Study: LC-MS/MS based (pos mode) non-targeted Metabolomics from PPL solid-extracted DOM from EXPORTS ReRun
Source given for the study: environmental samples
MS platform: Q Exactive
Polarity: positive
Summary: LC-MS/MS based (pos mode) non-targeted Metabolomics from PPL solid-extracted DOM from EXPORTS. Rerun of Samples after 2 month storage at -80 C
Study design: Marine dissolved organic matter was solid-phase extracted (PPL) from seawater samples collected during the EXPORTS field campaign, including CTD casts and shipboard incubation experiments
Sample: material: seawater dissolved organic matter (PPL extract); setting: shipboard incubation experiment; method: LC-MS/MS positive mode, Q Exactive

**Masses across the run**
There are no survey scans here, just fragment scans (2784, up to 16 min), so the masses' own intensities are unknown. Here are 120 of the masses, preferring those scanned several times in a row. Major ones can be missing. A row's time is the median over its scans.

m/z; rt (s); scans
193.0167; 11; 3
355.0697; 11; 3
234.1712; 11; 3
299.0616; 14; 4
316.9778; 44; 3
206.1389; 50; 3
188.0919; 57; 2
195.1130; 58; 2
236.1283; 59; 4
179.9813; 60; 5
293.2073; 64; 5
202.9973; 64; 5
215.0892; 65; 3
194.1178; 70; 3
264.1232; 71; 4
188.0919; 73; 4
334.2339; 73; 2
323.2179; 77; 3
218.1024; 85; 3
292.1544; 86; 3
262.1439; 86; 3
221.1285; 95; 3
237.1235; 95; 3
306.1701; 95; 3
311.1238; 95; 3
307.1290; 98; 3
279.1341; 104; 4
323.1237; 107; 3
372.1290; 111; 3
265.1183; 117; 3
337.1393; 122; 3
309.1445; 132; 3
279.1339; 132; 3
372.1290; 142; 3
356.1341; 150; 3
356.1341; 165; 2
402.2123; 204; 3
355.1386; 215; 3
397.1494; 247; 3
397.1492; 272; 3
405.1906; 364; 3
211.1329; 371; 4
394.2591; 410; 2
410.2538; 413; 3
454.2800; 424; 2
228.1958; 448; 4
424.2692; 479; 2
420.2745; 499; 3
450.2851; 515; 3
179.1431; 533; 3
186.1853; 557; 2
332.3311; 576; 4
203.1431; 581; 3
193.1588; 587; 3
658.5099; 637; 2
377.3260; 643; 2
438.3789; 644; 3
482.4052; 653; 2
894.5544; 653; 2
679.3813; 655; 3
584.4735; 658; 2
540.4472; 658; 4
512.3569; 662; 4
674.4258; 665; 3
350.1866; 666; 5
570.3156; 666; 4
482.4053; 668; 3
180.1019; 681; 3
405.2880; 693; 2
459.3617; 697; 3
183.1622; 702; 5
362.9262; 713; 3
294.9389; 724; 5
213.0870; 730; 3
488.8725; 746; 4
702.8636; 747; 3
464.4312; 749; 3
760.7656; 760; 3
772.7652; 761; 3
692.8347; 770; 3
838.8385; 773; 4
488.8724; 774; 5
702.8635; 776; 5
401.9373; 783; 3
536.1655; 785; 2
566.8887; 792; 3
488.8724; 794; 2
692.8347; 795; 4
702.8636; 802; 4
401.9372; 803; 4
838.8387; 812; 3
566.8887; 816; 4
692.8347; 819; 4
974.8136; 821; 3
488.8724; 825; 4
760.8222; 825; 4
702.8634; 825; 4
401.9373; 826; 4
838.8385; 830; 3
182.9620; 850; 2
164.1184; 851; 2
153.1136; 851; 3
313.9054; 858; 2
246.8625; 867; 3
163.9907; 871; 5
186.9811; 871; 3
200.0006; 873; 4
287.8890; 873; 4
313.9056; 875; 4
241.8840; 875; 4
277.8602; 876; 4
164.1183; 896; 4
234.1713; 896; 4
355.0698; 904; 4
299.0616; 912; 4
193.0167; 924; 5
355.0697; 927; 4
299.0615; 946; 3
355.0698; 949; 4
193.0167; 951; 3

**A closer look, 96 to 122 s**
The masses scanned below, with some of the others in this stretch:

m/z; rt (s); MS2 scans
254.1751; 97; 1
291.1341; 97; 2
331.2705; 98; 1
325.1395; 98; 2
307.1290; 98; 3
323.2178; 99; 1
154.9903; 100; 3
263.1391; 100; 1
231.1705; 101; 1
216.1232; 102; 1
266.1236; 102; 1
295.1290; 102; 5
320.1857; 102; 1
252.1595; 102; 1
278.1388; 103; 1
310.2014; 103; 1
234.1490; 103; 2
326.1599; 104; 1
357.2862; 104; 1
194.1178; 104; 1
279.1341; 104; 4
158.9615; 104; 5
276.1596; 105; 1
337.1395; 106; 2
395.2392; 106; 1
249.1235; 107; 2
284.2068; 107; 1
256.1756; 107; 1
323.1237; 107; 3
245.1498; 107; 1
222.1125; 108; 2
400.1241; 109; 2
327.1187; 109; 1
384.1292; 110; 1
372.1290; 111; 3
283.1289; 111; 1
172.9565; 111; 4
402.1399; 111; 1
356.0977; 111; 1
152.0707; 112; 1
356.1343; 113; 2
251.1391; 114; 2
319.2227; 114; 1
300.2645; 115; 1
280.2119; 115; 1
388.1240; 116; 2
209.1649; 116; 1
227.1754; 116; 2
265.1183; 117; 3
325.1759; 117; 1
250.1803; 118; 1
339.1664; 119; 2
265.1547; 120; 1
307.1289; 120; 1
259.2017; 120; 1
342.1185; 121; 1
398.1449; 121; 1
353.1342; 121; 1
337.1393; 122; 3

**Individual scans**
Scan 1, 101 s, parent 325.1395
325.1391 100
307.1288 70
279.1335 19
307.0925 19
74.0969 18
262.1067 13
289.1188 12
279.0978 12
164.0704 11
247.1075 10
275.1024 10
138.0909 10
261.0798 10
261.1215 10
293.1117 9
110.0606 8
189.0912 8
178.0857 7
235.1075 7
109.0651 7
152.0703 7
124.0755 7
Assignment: The ion is C15H21N2O6+. (p = 0.97).
Annotated peaks: 74.0969: C4H12N+; 109.0651: C7H9O+; 110.0606: C6H8NO+; 124.0755: C7H10NO+; 138.0909: C8H12NO+; 152.0703: C8H10NO2+; 164.0704: C9H10NO2+; 178.0857: C10H12NO2+; 189.0912: C12H13O2+; 235.1075: C12H15N2O3+ (loss of C3H6O3); 247.1075: C13H15N2O3+ (loss of C2H6O3); 275.1024: C14H15N2O4+; 279.0978: C13H15N2O5+ (loss of C2H6O); 289.1188: C15H17N2O4+ (loss of 2 H2O); 307.1288: C15H19N2O5+ (loss of H2O); 325.1391: C15H21N2O6+ (precursor)

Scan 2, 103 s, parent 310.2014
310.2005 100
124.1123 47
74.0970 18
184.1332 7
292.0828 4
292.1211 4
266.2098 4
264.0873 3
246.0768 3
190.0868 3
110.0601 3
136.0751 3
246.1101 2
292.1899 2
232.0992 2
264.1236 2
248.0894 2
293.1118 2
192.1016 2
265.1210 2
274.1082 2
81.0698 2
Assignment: The ion is C17H28NO4+. (p = 0.98).
Annotated peaks: 74.0970: C4H12N+; 81.0698: C6H9+; 110.0601: C6H8NO+; 124.1123: C8H14N+; 136.0751: C8H10NO+; 184.1332: C10H18NO2+; 192.1016: C11H14NO2+; 310.2005: C17H28NO4+ (precursor)

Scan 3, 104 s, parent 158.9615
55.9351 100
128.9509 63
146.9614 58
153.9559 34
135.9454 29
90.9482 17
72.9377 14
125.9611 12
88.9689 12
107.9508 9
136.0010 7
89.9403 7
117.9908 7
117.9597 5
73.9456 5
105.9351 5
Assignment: Likely salt cluster ion. (p = 0.80)

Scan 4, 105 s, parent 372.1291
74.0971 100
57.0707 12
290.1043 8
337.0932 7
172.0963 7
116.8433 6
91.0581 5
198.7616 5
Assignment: Ion C16H22NO9+, likely [M+H]+ of C16H21NO9; structure open. A better scan would help confirm this. (p = 0.77).
Annotated peaks: 57.0707: C4H9+; 74.0971: C4H12N+; 172.0963: C8H14NO3+; 337.0932: C16H17O8+ (loss of H2O + NH3)

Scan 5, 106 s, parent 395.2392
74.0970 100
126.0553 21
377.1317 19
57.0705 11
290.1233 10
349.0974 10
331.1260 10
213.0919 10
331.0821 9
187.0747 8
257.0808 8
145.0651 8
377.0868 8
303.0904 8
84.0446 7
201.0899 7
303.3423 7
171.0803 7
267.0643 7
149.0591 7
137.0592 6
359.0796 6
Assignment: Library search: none. No confident formula. Fragments with one fitting formula: 126.0553 C6H8NO2+, 84.0446 C4H6NO+, 74.0970 C4H12N+.

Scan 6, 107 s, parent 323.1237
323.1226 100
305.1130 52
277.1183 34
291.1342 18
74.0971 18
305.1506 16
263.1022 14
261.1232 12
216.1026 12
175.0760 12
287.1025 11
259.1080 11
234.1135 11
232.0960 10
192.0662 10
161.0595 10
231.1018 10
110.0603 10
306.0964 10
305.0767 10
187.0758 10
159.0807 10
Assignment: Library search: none. Candidate ion formulas, none certain: C15H19N2O6+, score 0.90. The first would be C15H18N2O6 as [M+H]+. Assuming C15H19N2O6+: fragments: 305.1130 C15H17N2O5+, 287.1025 C15H15N2O4+, 277.1183 C14H17N2O4+, 261.1232 C14H17N2O3+, 259.1080 C14H15N2O3+, 234.1135 C13H16NO3+, 231.1018 C14H15O3+, 216.1026 C13H14NO2+, 192.0662 C10H10NO3+, 187.0758 C12H11O2+, 175.0760 C11H11O2+, 161.0595 C10H9O2+, 159.0807 C11H11O+, 110.0603 C6H8NO+, 74.0971 C4H12N+. Mass differences fit H2O to 305.1130, 2 H2O to 287.1025, CH2O2 to 277.1183, C2H4O2 to 263.1022.

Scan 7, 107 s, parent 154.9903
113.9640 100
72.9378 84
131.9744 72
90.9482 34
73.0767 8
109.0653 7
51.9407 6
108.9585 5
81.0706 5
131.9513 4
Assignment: Likely inorganic or metal-containing ion. (p = 0.80)

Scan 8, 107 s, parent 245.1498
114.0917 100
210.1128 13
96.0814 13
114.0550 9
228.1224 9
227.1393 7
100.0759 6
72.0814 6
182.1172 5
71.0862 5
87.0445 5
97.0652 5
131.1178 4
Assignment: Ion C11H21N2O4+, likely [M+H]+ of C11H20N2O4; structure open. (p = 0.86).
Annotated peaks: 71.0862: C5H11+; 72.0814: C4H10N+; 87.0445: C4H7O2+; 96.0814: C6H10N+; 97.0652: C6H9O+; 100.0759: C5H10NO+; 114.0550: C5H8NO2+; 114.0917: C6H12NO+; 131.1178: C6H15N2O+; 182.1172: C10H16NO2+ (loss of CH5NO2); 210.1128: C11H16NO3+ (loss of H2O + NH3); 227.1393: C11H19N2O3+ (loss of H2O)

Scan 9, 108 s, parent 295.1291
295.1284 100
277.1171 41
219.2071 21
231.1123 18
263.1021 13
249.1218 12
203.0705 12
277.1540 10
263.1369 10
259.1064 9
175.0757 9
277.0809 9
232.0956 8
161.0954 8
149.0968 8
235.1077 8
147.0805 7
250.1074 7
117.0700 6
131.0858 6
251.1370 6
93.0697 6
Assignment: Best ion formula, uncertain: C14H19N2O5+.

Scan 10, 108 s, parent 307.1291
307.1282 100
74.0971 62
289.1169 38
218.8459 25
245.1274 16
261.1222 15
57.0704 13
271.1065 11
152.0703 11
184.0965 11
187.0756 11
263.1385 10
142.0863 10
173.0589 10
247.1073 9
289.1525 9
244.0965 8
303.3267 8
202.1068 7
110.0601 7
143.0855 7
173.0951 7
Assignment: The ion is C15H19N2O5+. A better scan would help confirm this.

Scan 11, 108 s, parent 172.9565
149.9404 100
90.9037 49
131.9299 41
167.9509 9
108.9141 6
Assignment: Likely inorganic or metal-containing ion. (p = 0.80)

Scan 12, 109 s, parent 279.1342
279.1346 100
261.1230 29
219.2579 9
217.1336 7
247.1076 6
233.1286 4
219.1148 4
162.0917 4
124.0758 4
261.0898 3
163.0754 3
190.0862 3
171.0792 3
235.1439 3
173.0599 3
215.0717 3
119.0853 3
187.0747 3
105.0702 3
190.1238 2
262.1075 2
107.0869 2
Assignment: Ion C14H19N2O4+, likely [M+H]+ of C14H18N2O4; structure open.

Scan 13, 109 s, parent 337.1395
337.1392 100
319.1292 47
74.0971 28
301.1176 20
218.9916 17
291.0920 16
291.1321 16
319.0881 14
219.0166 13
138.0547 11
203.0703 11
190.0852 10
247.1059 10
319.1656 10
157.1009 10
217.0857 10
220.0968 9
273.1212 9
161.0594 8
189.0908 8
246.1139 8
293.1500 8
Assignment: Ion C16H21N2O6+, likely [M+H]+ of C16H20N2O6; structure open. (p = 0.82).
Annotated peaks: 74.0971: C4H12N+; 138.0547: C7H8NO2+; 157.1009: C12H13+; 161.0594: C10H9O2+; 189.0908: C12H13O2+; 203.0703: C12H11O3+; 217.0857: C13H13O3+; 220.0968: C12H14NO3+; 246.1139: C14H16NO3+ (loss of C2H5NO3); 273.1212: C12H19NO6+•; 293.1500: C15H21N2O4+ (loss of CO2); 319.1292: C16H19N2O5+ (loss of H2O); 337.1392: C16H21N2O6+ (precursor)

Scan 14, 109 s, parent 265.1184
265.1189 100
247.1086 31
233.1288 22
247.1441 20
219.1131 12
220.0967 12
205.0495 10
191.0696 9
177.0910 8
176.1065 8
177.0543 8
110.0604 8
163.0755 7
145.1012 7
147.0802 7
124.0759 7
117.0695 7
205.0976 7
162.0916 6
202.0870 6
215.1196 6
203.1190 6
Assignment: Ion C13H17N2O4+, likely [M+H]+ of C13H16N2O4; structure open. (p = 0.85).
Structure candidates for C13H16N2O4 [M+H]+, most likely first: Phenylacetylglutamine, NC(=O)CCC(NC(=O)Cc1ccccc1)C(=O)O: 0.16; none of these: 0.84
Annotated peaks: 110.0604: C6H8NO+; 117.0695: C9H9+; 124.0759: C7H10NO+; 145.1012: C11H13+; 147.0802: C10H11O+; 162.0916: C10H12NO+; 163.0755: C10H11O2+; 176.1065: C11H14NO+ (loss of C2H3NO3); 177.0543: C10H9O3+ (loss of C3H8N2O); 177.0910: C11H13O2+ (loss of C2H4N2O2); 202.0870: C12H12NO2+ (loss of CH5NO2); 203.1190: C12H15N2O+ (loss of CH2O3); 205.0495: C11H9O4+ (loss of C2H8N2); 205.0976: C11H13N2O2+ (loss of C2H4O2); 219.1131: C12H15N2O2+ (loss of CH2O2); 220.0967: C12H14NO3+ (loss of CH3NO); 247.1086: C13H15N2O3+ (loss of H2O); 265.1189: C13H17N2O4+ (precursor)

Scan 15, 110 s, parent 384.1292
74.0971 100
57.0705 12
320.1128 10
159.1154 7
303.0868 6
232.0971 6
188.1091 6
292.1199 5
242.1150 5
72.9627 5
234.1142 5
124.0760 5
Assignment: The ion is C17H22NO9+. A better scan would help confirm this. (p = 0.90).
Annotated peaks: 57.0705: C4H9+; 74.0971: C4H12N+; 124.0760: C7H10NO+; 232.0971: C13H14NO3+; 303.0868: C16H15O6+; 320.1128: C16H18NO6+ (loss of CH2O2 + H2O)

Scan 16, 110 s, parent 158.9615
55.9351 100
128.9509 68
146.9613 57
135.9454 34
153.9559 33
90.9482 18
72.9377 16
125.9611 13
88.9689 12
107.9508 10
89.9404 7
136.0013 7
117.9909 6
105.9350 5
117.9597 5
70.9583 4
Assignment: Likely salt cluster ion. (p = 0.80)

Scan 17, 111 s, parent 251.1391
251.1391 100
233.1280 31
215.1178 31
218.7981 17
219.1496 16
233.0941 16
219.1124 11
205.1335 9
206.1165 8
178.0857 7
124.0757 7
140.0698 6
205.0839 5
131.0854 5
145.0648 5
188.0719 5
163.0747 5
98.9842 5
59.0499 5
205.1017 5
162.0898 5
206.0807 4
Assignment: The ion is C13H19N2O3+.

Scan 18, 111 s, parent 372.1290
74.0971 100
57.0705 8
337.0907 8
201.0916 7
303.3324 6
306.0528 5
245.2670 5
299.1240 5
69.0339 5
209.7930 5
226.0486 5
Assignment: Ion C16H22NO9+, likely [M+H]+ of C16H21NO9; structure open. A better scan would help confirm this. (p = 0.78).
Annotated peaks: 57.0705: C4H9+; 69.0339: C4H5O+; 74.0971: C4H12N+; 201.0916: C13H13O2+

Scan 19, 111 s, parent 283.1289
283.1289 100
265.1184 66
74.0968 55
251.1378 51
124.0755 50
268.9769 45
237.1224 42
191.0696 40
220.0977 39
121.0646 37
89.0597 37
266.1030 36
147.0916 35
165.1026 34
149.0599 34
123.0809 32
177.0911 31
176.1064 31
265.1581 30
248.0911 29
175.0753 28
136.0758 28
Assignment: The ion is C13H19N2O5+. (p = 0.95).
Annotated peaks: 74.0968: C4H12N+; 89.0597: C4H9O2+; 121.0646: C8H9O+; 123.0809: C8H11O+; 124.0755: C7H10NO+; 136.0758: C8H10NO+; 147.0916: C9H11N2+; 149.0599: C9H9O2+; 165.1026: C9H13N2O+; 175.0753: C11H11O2+; 177.0911: C11H13O2+; 220.0977: C12H14NO3+ (loss of CH5NO2); 265.1184: C13H17N2O4+ (loss of H2O); 266.1030: C13H16NO5+ (loss of NH3); 283.1289: C13H19N2O5+ (precursor)

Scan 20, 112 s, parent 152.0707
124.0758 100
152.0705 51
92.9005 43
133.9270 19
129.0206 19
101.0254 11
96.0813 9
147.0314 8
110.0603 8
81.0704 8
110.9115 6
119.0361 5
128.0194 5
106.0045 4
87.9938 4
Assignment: The ion is C8H10NO2+. Possibly formed in the source. (p = 0.95).
Annotated peaks: 81.0704: C6H9+ (loss of C2HNO2); 96.0813: C6H10N+ (loss of C2O2); 110.0603: C6H8NO+ (loss of C2H2O); 124.0758: C7H10NO+ (loss of CO); 152.0705: C8H10NO2+ (precursor)

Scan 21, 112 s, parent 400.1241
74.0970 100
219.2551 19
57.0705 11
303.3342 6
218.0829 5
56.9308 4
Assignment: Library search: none. Candidate ion formulas, none certain: C17H22NO10+, score 0.55; C14H24N3NaO7P+, score 0.34. Fragments with one fitting formula: 74.0970 C4H12N+, 57.0705 C4H9+.

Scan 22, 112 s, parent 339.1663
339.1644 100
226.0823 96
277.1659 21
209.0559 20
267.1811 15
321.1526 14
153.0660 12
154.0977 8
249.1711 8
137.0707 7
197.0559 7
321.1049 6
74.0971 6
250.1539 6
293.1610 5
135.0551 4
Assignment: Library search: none. Candidate ion formulas, none certain: C15H23N4O5+, score 0.90. The first would be C15H22N4O5 as [M+H]+. Assuming C15H23N4O5+: peaks explained: 293.1610 C14H21N4O3+, 277.1659 C14H21N4O2+, 249.1711 C13H21N4O+, 226.0823 C9H12N3O4+, 209.0559 C9H9N2O4+, 197.0559 C8H9N2O4+, 154.0977 C7H12N3O+, 153.0660 C7H9N2O2+, 137.0707 C7H9N2O+, 135.0551 C7H7N2O+, 74.0971 C4H12N+.

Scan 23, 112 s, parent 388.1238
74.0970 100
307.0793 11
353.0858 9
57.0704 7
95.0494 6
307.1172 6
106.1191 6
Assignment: Best ion formula, uncertain: C16H22NO10+. This ion alone may not settle the call. (p = 0.85).
Annotated peaks: 57.0704: C4H9+; 74.0970: C4H12N+; 95.0494: C6H7O+

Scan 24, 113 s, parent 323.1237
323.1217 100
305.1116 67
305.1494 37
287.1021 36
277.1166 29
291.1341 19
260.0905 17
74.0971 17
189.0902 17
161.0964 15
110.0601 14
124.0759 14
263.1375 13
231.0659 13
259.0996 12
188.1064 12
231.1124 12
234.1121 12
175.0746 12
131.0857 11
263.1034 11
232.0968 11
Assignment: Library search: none. No confident formula. Mass differences fit C2H4O2 to 263.1034. Fragments with one fitting formula: 131.0857 C10H11+, 124.0759 C7H10NO+, 110.0601 C6H8NO+.

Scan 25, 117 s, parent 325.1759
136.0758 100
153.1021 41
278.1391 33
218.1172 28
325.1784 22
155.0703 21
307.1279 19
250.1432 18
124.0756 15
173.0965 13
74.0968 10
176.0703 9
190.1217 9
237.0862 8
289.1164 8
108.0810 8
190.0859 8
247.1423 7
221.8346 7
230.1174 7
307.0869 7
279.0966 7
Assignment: The ion is C16H25N2O5+. (p = 0.98).
Annotated peaks: 74.0968: C4H12N+; 108.0810: C7H10N+; 124.0756: C7H10NO+; 136.0758: C8H10NO+; 153.1021: C8H13N2O+; 155.0703: C8H11O3+; 173.0965: C12H13O+; 176.0703: C10H10NO2+; 190.0859: C11H12NO2+; 218.1172: C13H16NO2+; 230.1174: C14H16NO2+; 278.1391: C15H20NO4+ (loss of CH5NO); 325.1784: C16H25N2O5+ (precursor)

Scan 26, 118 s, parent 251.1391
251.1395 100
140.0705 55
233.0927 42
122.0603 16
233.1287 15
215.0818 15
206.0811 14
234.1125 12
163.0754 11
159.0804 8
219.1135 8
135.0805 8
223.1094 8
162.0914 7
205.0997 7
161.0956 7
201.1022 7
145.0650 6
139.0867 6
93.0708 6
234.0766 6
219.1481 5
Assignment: The ion is C13H19N2O3+. (p = 0.99).
Annotated peaks: 93.0708: C7H9+; 122.0603: C7H8NO+; 135.0805: C9H11O+; 139.0867: C7H11N2O+; 140.0705: C7H10NO2+; 145.0650: C10H9O+; 159.0804: C11H11O+ (loss of C2H8N2O2); 161.0956: C11H13O+ (loss of C2H6N2O2); 162.0914: C10H12NO+ (loss of C3H7NO2); 163.0754: C10H11O2+ (loss of C3H8N2O); 201.1022: C12H13N2O+; 206.0811: C11H12NO3+ (loss of C2H7N); 219.1135: C12H15N2O2+ (loss of CH4O); 233.1287: C13H17N2O2+ (loss of H2O); 234.1125: C13H16NO3+ (loss of NH3); 251.1395: C13H19N2O3+ (precursor)

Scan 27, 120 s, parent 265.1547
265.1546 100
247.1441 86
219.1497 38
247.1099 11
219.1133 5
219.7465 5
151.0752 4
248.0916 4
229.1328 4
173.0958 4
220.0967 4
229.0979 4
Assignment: The ion is C14H21N2O3+. (p = 1.00).
Annotated peaks: 151.0752: C9H11O2+; 173.0958: C12H13O+ (loss of C2H8N2O2); 219.1133: C12H15N2O2+ (loss of C2H6O); 219.1497: C13H19N2O+ (loss of CH2O2); 220.0967: C12H14NO3+ (loss of C2H7N); 247.1441: C14H19N2O2+ (loss of H2O); 265.1546: C14H21N2O3+ (precursor)

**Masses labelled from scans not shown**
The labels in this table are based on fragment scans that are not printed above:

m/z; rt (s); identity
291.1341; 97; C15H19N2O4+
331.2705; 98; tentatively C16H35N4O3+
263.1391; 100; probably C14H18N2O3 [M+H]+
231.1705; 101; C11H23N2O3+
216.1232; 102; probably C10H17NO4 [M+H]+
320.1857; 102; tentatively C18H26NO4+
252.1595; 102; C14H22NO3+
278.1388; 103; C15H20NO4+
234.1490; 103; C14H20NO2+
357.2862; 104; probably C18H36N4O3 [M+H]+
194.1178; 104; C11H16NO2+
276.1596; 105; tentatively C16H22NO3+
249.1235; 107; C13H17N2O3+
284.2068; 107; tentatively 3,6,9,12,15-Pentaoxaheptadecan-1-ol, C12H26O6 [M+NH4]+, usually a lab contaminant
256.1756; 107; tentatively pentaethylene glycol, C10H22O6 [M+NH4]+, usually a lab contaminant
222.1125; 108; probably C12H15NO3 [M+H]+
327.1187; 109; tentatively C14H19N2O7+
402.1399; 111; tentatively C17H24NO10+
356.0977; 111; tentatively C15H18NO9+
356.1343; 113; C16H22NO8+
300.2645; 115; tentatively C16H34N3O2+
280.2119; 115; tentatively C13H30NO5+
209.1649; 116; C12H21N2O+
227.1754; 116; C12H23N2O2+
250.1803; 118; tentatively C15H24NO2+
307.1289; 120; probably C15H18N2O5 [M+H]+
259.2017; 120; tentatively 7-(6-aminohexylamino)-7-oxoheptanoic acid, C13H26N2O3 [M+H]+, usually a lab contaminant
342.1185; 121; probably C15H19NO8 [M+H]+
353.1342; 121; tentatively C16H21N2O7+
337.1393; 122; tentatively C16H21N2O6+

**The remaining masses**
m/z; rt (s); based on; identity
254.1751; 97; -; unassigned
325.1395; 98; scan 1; C15H21N2O6+
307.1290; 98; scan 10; probably C15H19N2O5+
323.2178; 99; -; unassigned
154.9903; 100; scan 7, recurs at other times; probably an inorganic or metal-containing ion (perhaps background, or a peak's tail)
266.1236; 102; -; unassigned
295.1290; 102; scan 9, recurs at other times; tentatively C14H19N2O5+ (perhaps background, or a peak's tail)
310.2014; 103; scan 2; C17H28NO4+
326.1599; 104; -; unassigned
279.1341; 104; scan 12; probably C14H18N2O4 [M+H]+
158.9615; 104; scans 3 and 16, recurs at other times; probably a salt cluster ion (perhaps background, or a peak's tail)
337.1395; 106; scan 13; probably C16H20N2O6 [M+H]+
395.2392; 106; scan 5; unassigned
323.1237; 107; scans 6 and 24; unassigned
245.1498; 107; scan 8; probably C11H20N2O4 [M+H]+
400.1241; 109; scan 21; unassigned
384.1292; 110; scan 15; probably C17H22NO9+
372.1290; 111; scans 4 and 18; probably C16H21NO9 [M+H]+
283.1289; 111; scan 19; C13H19N2O5+
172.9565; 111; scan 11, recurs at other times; probably an inorganic or metal-containing ion (perhaps background, or a peak's tail)
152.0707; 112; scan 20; probably C8H10NO2+
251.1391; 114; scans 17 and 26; probably C13H19N2O3+
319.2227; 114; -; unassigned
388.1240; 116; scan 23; tentatively C16H22NO10+
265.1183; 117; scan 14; probably C13H16N2O4 [M+H]+
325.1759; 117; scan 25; C16H25N2O5+
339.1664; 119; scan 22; unassigned
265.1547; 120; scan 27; C14H21N2O3+
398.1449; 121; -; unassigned